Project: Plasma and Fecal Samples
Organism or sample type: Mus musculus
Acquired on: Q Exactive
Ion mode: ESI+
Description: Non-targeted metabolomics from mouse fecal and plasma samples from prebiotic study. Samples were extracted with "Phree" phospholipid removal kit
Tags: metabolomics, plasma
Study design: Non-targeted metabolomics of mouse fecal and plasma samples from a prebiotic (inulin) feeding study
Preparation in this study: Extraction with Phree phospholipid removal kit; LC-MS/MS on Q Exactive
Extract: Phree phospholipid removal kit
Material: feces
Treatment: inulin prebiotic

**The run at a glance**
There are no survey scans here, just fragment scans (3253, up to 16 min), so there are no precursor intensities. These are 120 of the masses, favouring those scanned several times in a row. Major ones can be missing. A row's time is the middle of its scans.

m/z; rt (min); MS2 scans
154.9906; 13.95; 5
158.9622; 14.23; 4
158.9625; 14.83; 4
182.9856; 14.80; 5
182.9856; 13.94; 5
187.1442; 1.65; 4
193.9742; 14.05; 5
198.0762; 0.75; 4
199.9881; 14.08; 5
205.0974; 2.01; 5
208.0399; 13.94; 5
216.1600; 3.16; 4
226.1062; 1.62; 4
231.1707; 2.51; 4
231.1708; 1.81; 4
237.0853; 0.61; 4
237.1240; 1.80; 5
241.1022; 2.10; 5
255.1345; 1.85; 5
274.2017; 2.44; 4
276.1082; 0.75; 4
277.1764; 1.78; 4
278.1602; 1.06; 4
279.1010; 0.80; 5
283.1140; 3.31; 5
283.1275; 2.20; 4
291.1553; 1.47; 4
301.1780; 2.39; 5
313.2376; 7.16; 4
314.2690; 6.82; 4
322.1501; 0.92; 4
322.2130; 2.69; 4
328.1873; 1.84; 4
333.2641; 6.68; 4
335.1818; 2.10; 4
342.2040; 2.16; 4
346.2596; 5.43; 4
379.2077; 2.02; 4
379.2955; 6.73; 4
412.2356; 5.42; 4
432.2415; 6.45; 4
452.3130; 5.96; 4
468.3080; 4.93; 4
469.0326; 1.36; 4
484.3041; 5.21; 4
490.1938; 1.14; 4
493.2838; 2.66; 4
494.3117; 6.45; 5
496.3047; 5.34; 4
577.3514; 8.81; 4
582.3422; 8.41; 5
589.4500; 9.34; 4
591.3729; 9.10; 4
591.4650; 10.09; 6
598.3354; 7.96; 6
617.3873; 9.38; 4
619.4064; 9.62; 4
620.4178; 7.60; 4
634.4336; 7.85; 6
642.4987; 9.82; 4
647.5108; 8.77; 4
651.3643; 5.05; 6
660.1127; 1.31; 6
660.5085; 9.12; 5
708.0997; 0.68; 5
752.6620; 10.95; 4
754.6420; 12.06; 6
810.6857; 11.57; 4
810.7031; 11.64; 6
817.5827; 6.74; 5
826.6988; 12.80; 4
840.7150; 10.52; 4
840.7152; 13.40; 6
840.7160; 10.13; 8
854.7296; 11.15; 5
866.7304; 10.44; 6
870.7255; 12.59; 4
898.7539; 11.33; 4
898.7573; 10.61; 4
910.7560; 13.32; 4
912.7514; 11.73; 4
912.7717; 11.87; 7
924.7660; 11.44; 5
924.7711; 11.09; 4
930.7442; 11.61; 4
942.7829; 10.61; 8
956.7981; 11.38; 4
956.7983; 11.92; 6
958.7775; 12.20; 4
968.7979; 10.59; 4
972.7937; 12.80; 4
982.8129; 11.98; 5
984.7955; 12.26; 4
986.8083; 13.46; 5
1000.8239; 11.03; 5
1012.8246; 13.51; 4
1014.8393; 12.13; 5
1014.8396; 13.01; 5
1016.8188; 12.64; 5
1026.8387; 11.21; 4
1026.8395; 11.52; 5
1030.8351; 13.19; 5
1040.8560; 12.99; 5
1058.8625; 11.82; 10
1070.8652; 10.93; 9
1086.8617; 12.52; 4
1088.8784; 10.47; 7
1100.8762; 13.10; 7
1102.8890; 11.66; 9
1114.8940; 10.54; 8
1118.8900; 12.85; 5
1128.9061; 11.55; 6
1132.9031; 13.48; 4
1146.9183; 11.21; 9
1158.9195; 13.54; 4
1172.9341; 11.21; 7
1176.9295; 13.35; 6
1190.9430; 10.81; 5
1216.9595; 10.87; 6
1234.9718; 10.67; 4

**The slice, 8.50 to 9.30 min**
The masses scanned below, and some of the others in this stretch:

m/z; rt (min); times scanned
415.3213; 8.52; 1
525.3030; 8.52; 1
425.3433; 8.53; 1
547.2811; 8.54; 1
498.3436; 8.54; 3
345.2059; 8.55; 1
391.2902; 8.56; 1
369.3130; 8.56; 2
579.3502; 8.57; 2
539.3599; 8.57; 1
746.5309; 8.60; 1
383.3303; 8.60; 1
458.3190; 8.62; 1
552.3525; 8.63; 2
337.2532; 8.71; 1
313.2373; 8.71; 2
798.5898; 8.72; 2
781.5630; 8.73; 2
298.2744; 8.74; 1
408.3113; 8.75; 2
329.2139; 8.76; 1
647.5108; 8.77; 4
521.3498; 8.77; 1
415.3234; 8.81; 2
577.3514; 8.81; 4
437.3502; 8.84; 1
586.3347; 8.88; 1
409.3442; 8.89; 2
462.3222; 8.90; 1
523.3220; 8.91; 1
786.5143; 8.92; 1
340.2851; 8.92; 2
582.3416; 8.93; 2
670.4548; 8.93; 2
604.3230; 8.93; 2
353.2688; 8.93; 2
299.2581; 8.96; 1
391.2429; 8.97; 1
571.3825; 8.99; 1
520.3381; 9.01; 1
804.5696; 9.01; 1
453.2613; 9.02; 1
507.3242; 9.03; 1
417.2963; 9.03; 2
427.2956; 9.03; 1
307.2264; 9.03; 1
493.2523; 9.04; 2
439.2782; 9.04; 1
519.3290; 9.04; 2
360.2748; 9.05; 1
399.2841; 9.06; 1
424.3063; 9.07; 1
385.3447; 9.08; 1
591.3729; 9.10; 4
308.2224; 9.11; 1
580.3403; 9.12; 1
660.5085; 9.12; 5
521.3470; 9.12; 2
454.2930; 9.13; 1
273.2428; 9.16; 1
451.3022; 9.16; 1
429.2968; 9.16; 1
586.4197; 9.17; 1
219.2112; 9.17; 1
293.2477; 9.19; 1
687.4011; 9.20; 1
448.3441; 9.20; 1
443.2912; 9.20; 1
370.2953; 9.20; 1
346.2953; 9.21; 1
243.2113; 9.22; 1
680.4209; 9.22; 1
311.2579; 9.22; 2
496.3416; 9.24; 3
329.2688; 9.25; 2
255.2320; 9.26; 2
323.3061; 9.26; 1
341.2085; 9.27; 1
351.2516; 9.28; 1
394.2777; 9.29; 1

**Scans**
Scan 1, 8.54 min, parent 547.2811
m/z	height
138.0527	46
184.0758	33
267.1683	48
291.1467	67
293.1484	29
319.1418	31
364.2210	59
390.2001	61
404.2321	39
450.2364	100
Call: No confident match or formula.

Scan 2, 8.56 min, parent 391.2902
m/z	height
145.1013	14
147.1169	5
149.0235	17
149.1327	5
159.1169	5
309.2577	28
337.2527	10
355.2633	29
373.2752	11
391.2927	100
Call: By mass alone: 159.1169 C12H15+, 149.1327 C11H17+, 147.1169 C11H15+, 145.1013 C11H13+.

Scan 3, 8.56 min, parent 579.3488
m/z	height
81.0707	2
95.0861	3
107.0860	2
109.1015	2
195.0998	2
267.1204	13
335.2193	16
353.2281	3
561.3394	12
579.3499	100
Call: Ranked ion formulas (unconfirmed): C27H51N2O11+ 0.57. If right, neutral C27H50N2O11, [M+H]+. If C27H51N2O11+: peaks explained: 561.3394 C27H49N2O10+, 353.2281 C15H33N2O7+, 335.2193 C15H31N2O6+, 267.1204 C9H19N2O7+, 109.1015 C8H13+, 107.0860 C8H11+, 95.0861 C7H11+, 81.0707 C6H9+. Losses from the precursor: H2O to 561.3394.

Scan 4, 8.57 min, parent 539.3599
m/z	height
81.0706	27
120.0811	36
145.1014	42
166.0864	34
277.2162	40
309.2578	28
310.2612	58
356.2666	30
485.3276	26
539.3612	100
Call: Ranked ion formulas (unconfirmed): C31H47N4O4+ 0.30. Losses from the precursor: 3 H2O to 485.3276. By mass alone: 145.1014 C11H13+, 120.0811 C8H10N+, 81.0706 C6H9+. Often a marker: 120.0811 (phenylalanine immonium); isomers are possible.

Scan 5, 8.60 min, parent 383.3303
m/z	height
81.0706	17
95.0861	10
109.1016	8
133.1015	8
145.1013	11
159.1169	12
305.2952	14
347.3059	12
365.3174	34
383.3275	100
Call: By mass alone: 159.1169 C12H15+, 145.1013 C11H13+, 133.1015 C10H13+, 109.1016 C8H13+, 95.0861 C7H11+, 81.0706 C6H9+.

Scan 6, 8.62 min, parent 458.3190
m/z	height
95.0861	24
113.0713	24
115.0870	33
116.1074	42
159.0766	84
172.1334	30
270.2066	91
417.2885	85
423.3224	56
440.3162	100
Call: By mass alone: 159.0766 C6H11N2O3+, 116.1074 C6H14NO+, 115.0870 C5H11N2O+, 113.0713 C5H9N2O+, 95.0861 C7H11+.

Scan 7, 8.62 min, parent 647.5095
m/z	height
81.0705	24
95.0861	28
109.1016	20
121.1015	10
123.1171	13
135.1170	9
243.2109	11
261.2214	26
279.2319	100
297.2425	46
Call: Ranked ion formulas (unconfirmed): C36H71O9+ 0.83. If right, neutral C36H70O9, [M+H]+. If C36H71O9+: fragment formulas: 297.2425 C18H33O3+, 279.2319 C18H31O2+, 261.2214 C18H29O+, 243.2109 C18H27+, 135.1170 C10H15+, 123.1171 C9H15+, 109.1016 C8H13+, 95.0861 C7H11+, 81.0705 C6H9+.

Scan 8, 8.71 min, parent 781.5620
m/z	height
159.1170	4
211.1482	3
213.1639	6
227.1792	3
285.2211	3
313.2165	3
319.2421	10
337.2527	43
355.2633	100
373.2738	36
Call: The ion is C48H77O8+. This scan alone may not settle the call.
Fragment ions: 213.1639 C16H21+; 319.2421 C24H31+; 337.2527 C24H33O+; 355.2633 C24H35O2+; 373.2738 C24H37O3+

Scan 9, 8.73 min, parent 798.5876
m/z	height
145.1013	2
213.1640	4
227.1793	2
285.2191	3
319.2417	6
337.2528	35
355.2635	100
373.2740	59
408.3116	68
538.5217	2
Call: [2M+NH4]+ of C24H38O4; a weak lead is 7alpha-hydroxy-3-oxo-5beta-cholan-24-oate, CC(CCC(=O)O)C1CCC2C3C(O)CC4CC(=O)CCC4(C)C3CCC12C or something close to it. Likely class: Steroids and steroid derivatives. Another ion of the same compound would help confirm this.
Fragment ions: 213.1640 C16H21+; 319.2417 C24H31+; 337.2528 C24H33O+; 355.2635 C24H35O2+; 373.2740 C24H37O3+; 408.3116 C24H42NO4+

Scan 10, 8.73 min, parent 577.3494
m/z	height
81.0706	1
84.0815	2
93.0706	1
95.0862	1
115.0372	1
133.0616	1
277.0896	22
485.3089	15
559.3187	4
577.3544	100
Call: By mass alone: 95.0862 C7H11+, 84.0815 C5H10N+, 81.0706 C6H9+.

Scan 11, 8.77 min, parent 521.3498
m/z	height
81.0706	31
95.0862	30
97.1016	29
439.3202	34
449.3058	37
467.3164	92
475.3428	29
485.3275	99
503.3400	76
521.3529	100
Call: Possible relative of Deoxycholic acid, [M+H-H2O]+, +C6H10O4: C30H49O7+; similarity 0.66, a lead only. Ranked ion formulas (unconfirmed): C30H49O7+ 0.75. If right, neutral C30H48O7, [M+H]+. If C30H49O7+: assigned ions: 503.3400 C30H47O6+, 485.3275 C30H45O5+, 475.3428 C29H47O5+, 467.3164 C30H43O4+, 449.3058 C30H41O3+, 439.3202 C29H43O3+, 97.1016 C7H13+, 95.0862 C7H11+, 81.0706 C6H9+. Losses from the precursor: H2O to 503.3400.

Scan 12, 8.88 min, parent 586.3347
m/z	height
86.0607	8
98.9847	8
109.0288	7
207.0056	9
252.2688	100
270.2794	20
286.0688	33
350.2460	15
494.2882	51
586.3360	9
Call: Ranked ion formulas (unconfirmed): C31H49NNaO8+ 0.20. By mass alone: 109.0288 C6H5O2+, 86.0607 C4H8NO+.

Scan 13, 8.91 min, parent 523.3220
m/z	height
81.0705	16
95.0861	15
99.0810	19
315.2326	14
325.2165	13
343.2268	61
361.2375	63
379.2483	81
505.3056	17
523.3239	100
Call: By mass alone: 99.0810 C6H11O+, 95.0861 C7H11+, 81.0705 C6H9+.

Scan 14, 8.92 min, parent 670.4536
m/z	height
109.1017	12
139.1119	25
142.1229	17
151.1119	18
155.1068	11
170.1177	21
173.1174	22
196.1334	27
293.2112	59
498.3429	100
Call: Ranked ion formulas (unconfirmed): C36H64NO10+ 0.87. If C36H64NO10+: assigned product ions: 498.3429 C27H48NO7+, 293.2112 C18H29O3+, 196.1334 C11H18NO2+, 173.1174 C9H17O3+, 170.1177 C9H16NO2+, 155.1068 C9H15O2+, 151.1119 C10H15O+, 142.1229 C8H16NO+, 139.1119 C9H15O+, 109.1017 C8H13+.

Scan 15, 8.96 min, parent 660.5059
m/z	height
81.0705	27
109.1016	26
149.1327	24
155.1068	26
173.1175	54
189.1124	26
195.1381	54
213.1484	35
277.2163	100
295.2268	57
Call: Best ion formula, uncertain: C36H70NO9+. Another ion of the same compound would help confirm this.
Fragment ions: 81.0705 C6H9+; 109.1016 C8H13+; 149.1327 C11H17+; 155.1068 C9H15O2+; 173.1175 C9H17O3+; 189.1124 C9H17O4+; 195.1381 C12H19O2+; 213.1484 C12H21O3+; 277.2163 C18H29O2+; 295.2268 C18H31O3+

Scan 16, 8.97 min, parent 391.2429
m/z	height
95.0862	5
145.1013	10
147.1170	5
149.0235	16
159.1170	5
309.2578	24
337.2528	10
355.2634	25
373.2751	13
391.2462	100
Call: Likely formula C21H36O5 ([M+Na]+, ion C21H36NaO5+).
Fragment ions: 95.0862 C7H11+; 145.1013 C11H13+; 147.1170 C11H15+; 149.0235 C8H5O3+; 159.1170 C12H15+; 391.2462 C21H36NaO5+ (precursor)

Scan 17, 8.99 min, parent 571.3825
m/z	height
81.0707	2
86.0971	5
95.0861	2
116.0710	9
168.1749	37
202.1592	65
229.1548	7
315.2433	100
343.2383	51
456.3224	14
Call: By mass alone: 168.1749 C11H22N+, 116.0710 C5H10NO2+, 86.0971 C5H12N+.

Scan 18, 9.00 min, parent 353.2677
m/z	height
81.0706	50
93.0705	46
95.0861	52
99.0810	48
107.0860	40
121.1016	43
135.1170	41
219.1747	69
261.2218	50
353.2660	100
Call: By mass alone: 135.1170 C10H15+, 107.0860 C8H11+, 99.0810 C6H11O+, 95.0861 C7H11+, 93.0705 C7H9+, 81.0706 C6H9+.

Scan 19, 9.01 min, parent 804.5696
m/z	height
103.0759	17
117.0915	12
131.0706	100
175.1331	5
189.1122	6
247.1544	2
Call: Likely formula C39H78O15 ([M+NH4]+, ion C39H82NO15+).
Structure candidates for C39H78O15 [M+NH4]+, most likely first: CC(O)COC(C)COC(C)COC(C)COC(C)COC(C)COC(C)COC(C)COC(C)COC(C)COC(C)COC(C)COC(C)C(=O)O (in silico) (7%); CC(O)COC(C)COC(C)COC(C)COC(C)COC(C)COC(C)COC(C)COC(C)COC(C)COC(C)COC(C)COCCC(=O)O (6%); none of these (87%)
Fragment ions: 103.0759 C5H11O2+; 117.0915 C6H13O2+; 131.0706 C6H11O3+; 175.1331 C9H19O3+; 189.1122 C9H17O4+

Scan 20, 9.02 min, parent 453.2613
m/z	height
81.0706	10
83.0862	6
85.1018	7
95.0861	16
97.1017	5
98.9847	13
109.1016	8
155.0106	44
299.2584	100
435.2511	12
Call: Best ion formula, uncertain: C21H42O8P+. Likely class: Glycerophospholipids.
Fragment ions: 81.0706 C6H9+; 83.0862 C6H11+; 85.1018 C6H13+; 95.0861 C7H11+; 97.1017 C7H13+; 98.9847 H4O4P+; 109.1016 C8H13+; 155.0106 C3H8O5P+; 299.2584 C18H35O3+; 435.2511 C21H40O7P+

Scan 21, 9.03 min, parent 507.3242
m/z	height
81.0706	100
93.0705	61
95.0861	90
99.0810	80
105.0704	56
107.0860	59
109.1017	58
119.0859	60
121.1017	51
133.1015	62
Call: Ranked ion formulas (unconfirmed): C29H48O5P+ 0.23. By mass alone: 133.1015 C10H13+, 119.0859 C9H11+, 109.1017 C8H13+, 107.0860 C8H11+, 105.0704 C8H9+, 99.0810 C6H11O+, 95.0861 C7H11+, 93.0705 C7H9+, 81.0706 C6H9+.

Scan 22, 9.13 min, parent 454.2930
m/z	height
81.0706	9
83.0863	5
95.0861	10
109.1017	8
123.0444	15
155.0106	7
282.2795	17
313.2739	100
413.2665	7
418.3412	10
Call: lysophosphatidylethanolamine; LPE 16:0; C21H44NO7P; [M+H]+.
Fragment ions: 81.0706 C6H9+; 83.0863 C6H11+; 95.0861 C7H11+; 109.1017 C8H13+; 123.0444 C7H7O2+; 155.0106 C3H8O5P+; 282.2795 C18H36NO+; 313.2739 C19H37O3+; 413.2665 C19H42O7P+

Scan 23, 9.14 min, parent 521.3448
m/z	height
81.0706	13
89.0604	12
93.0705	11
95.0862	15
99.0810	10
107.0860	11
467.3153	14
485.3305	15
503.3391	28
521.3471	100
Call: The ion is C30H49O7+.
Fragment ions: 81.0706 C6H9+; 93.0705 C7H9+; 95.0862 C7H11+; 99.0810 C6H11O+; 107.0860 C8H11+; 467.3153 C30H43O4+; 503.3391 C30H47O6+; 521.3471 C30H49O7+ (precursor)

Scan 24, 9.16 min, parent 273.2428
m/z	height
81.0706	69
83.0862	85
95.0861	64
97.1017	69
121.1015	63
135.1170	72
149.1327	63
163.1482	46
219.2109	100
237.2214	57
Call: Likely formula C16H32O3 ([M+H]+, ion C16H33O3+). Likely class: Fatty Acyls.
Structure candidates for C16H32O3 [M+H]+, most likely first: 16-hydroxypalmitic acid, O=C(O)CCCCCCCCCCCCCCCO (15%); none of these (85%)
Fragment ions: 81.0706 C6H9+; 83.0862 C6H11+; 95.0861 C7H11+; 97.1017 C7H13+; 135.1170 C10H15+; 149.1327 C11H17+; 219.2109 C16H27+; 237.2214 C16H29O+

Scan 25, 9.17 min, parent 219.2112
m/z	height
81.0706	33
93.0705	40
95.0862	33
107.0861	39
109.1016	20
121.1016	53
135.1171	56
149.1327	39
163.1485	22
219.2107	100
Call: The ion is C16H27+.
Fragment ions: 81.0706 C6H9+; 93.0705 C7H9+; 95.0862 C7H11+; 107.0861 C8H11+; 109.1016 C8H13+; 135.1171 C10H15+; 149.1327 C11H17+; 163.1485 C12H19+; 219.2107 C16H27+ (precursor)

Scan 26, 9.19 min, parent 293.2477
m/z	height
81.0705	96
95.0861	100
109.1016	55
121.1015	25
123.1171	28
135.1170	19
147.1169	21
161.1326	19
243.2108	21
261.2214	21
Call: Likely formula C19H32O2 ([M+H]+, ion C19H33O2+). Likely class: Fatty Acyls.
Fragment ions: 81.0705 C6H9+; 95.0861 C7H11+; 109.1016 C8H13+; 123.1171 C9H15+; 135.1170 C10H15+; 147.1169 C11H15+; 161.1326 C12H17+; 243.2108 C18H27+; 261.2214 C18H29O+

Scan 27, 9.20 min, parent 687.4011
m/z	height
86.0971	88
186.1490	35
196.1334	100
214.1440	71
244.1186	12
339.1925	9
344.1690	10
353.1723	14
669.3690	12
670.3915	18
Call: By mass alone: 86.0971 C5H12N+. Often a marker: 86.0971 (leucine or isoleucine immonium); isomers are possible.

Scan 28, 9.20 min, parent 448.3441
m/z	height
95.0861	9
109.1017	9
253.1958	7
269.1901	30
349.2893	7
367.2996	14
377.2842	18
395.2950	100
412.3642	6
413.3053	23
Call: Likely formula C27H42O4 ([M+NH4]+, ion C27H46NO4+). Likely class: Steroids and steroid derivatives.
Fragment ions: 95.0861 C7H11+; 109.1017 C8H13+; 349.2893 C26H37+; 367.2996 C26H39O+; 377.2842 C27H37O+; 395.2950 C27H39O2+; 413.3053 C27H41O3+

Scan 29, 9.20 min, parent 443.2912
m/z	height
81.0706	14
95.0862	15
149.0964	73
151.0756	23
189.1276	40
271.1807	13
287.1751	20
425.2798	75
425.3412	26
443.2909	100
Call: Tentatively CC1(O)CCC2(C)C(CCC3C2CCC2(C)C(C(=O)Cn4cc(C(=O)O)cn4)CCC32)C1 (C26H38N2O4, [M+H]+).
Structure candidates for C26H38N2O4 [M+H]+, most likely first: CC1(O)CCC2(C)C(CCC3C2CCC2(C)C(C(=O)Cn4cc(C(=O)O)cn4)CCC32)C1 (67%); none of these (33%)
Fragment ions: 81.0706 C6H9+; 95.0862 C7H11+; 149.0964 C10H13O+; 151.0756 C9H11O2+; 189.1276 C13H17O+; 271.1807 C17H23N2O+; 287.1751 C17H23N2O2+; 425.2798 C26H37N2O3+; 443.2909 C26H39N2O4+ (precursor)

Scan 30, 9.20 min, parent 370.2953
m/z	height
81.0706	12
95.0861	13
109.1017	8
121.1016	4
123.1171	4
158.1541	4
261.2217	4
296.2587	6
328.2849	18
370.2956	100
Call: The ion is C21H40NO4+.
Fragment ions: 81.0706 C6H9+; 95.0861 C7H11+; 109.1017 C8H13+; 123.1171 C9H15+; 158.1541 C9H20NO+; 261.2217 C18H29O+; 296.2587 C18H34NO2+; 328.2849 C19H38NO3+; 370.2956 C21H40NO4+ (precursor)

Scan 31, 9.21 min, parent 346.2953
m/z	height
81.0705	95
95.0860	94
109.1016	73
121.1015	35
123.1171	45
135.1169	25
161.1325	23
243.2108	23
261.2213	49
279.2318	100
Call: Likely formula C19H36O4 ([M+NH4]+, ion C19H40NO4+).
Fragment ions: 81.0705 C6H9+; 95.0860 C7H11+; 109.1016 C8H13+; 123.1171 C9H15+; 135.1169 C10H15+; 161.1325 C12H17+; 243.2108 C18H27+; 261.2213 C18H29O+; 279.2318 C18H31O2+

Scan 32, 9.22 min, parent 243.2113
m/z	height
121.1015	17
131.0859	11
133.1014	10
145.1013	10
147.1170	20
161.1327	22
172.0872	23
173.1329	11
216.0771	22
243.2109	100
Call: Best ion formula, uncertain: C18H27+.
Fragment ions: 131.0859 C10H11+; 133.1014 C10H13+; 145.1013 C11H13+; 147.1170 C11H15+; 161.1327 C12H17+; 173.1329 C13H17+; 243.2109 C18H27+ (precursor)

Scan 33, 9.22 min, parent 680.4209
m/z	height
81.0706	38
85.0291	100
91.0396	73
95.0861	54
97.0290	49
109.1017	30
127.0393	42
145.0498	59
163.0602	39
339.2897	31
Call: Best ion formula, uncertain: C33H62NO13+.
Fragment ions: 81.0706 C6H9+; 85.0291 C4H5O2+; 91.0396 C3H7O3+; 95.0861 C7H11+; 97.0290 C5H5O2+; 109.1017 C8H13+; 127.0393 C6H7O3+; 145.0498 C6H9O4+; 163.0602 C6H11O5+; 339.2897 C21H39O3+

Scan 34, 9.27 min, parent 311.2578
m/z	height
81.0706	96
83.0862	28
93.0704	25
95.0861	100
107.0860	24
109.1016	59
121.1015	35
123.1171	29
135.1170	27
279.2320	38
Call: Comes out with scan 31, and together they fit one molecule, C19H36O4, as [M+NH4]+ there and [M+H-H2O]+ here. That would make the ion C19H35O3+.
Fragment ions: 81.0706 C6H9+; 83.0862 C6H11+; 93.0704 C7H9+; 95.0861 C7H11+; 107.0860 C8H11+; 109.1016 C8H13+; 123.1171 C9H15+; 135.1170 C10H15+; 279.2320 C18H31O2+

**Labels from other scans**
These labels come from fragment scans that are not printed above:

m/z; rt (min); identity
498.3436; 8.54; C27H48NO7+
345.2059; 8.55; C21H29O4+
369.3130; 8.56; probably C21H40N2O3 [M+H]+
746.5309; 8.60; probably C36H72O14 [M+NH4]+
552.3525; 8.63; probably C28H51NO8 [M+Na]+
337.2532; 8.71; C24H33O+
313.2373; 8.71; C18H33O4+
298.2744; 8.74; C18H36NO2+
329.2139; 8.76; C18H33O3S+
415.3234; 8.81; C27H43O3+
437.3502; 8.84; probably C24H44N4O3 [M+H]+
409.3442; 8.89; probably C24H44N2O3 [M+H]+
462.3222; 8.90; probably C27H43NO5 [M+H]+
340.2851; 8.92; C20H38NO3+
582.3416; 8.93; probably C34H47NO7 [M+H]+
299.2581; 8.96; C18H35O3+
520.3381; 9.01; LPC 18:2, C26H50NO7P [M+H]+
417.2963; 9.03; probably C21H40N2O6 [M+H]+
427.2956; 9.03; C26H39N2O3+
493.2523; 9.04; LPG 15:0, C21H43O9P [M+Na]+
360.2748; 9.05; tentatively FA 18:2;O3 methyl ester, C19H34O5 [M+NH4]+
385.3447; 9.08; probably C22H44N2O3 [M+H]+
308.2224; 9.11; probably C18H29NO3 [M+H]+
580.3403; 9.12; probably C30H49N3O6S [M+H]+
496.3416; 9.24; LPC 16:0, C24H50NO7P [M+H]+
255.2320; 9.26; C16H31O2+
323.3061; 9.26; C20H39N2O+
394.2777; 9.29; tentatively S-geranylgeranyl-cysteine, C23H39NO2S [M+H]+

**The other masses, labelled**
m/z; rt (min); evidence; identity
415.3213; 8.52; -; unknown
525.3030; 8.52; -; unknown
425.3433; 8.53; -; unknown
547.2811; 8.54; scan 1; unknown
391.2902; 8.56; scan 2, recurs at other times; unknown (perhaps background, or a peak's tail)
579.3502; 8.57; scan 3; unknown
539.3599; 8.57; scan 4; unknown
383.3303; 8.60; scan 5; unknown
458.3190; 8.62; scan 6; unknown
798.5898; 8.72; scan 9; tentatively 7alpha-hydroxy-3-oxo-5beta-cholan-24-oate or an isomer, C24H38O4 [2M+NH4]+
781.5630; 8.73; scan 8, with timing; probably [2M+H]+ of the molecule that gives 798.5898 (tentatively 7alpha-hydroxy-3-oxo-5beta-cholan-24-oate or an isomer)
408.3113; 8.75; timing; probably [M+NH4]+ of the molecule that gives 798.5898 (tentatively 7alpha-hydroxy-3-oxo-5beta-cholan-24-oate or an isomer)
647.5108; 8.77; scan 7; unknown
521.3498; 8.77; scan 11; unknown
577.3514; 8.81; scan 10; unknown
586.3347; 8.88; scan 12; unknown
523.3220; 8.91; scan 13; unknown
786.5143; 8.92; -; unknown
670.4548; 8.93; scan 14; unknown
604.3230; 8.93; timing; probably [M+Na]+ of the molecule that gives 582.3416 (C34H47NO7)
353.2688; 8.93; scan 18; unknown
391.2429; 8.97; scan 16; probably C21H36O5 [M+Na]+
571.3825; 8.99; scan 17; unknown
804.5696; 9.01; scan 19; probably C39H78O15 [M+NH4]+
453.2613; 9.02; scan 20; tentatively C21H42O8P+
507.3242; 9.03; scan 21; unknown
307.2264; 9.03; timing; probably [M+H-2H2O]+ of the molecule that gives 360.2748 (tentatively FA 18:2;O3 methyl ester)
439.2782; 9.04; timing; probably [M+Na]+ of the molecule that gives 417.2963 (C21H40N2O6)
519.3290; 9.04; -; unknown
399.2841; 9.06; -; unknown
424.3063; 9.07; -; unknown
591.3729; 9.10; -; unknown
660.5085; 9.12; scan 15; tentatively C36H70NO9+
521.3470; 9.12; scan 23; C30H49O7+
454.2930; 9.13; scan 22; LPE 16:0, C21H44NO7P [M+H]+
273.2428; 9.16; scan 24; probably C16H32O3 [M+H]+
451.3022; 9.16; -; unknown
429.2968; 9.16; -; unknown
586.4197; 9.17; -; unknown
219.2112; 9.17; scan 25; C16H27+
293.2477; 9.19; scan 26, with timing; probably [M+H-2H2O]+ of the molecule that gives 346.2953 (C19H36O4)
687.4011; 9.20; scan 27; unknown
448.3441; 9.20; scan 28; probably C27H42O4 [M+NH4]+
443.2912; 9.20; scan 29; tentatively CC1(O)CCC2(C)C(CCC3C2CCC2(C)C(C(=O)Cn4cc(C(=O)O)cn4)CCC32)C1, C26H38N2O4 [M+H]+
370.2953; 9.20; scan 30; C21H40NO4+
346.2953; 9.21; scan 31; probably C19H36O4 [M+NH4]+
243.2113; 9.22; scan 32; tentatively C18H27+
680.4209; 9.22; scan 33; tentatively C33H62NO13+
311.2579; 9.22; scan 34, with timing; probably [M+H-H2O]+ of the molecule that gives 346.2953 (C19H36O4)
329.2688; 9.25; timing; probably [M+H]+ of the molecule that gives 346.2953 (C19H36O4)
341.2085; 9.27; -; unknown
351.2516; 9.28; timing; probably [M+Na]+ of the molecule that gives 346.2953 (C19H36O4)

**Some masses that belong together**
- At 8.72 min, 3 masses probably come from one molecule, tentatively 7alpha-hydroxy-3-oxo-5beta-cholan-24-oate or an isomer (C24H38O4): 798.5898 [2M+NH4]+, 408.3113 [M+NH4]+ and 781.5630 [2M+H]+.
- At 8.93 min, 2 masses probably come from one molecule, C34H47NO7: 582.3416 [M+H]+ and 604.3230 [M+Na]+.
- At 9.03 min, 2 masses probably come from one molecule, C21H40N2O6: 417.2963 [M+H]+ and 439.2782 [M+Na]+.
- At 9.05 min, 2 masses probably come from one molecule, tentatively FA 18:2;O3 methyl ester (C19H34O5): 360.2748 [M+NH4]+ and 307.2264 [M+H-2H2O]+.
- At 9.21 min, 5 masses probably come from one molecule, C19H36O4: 346.2953 [M+NH4]+, 329.2688 [M+H]+, 351.2516 [M+Na]+, 311.2579 [M+H-H2O]+ and 293.2477 [M+H-2H2O]+.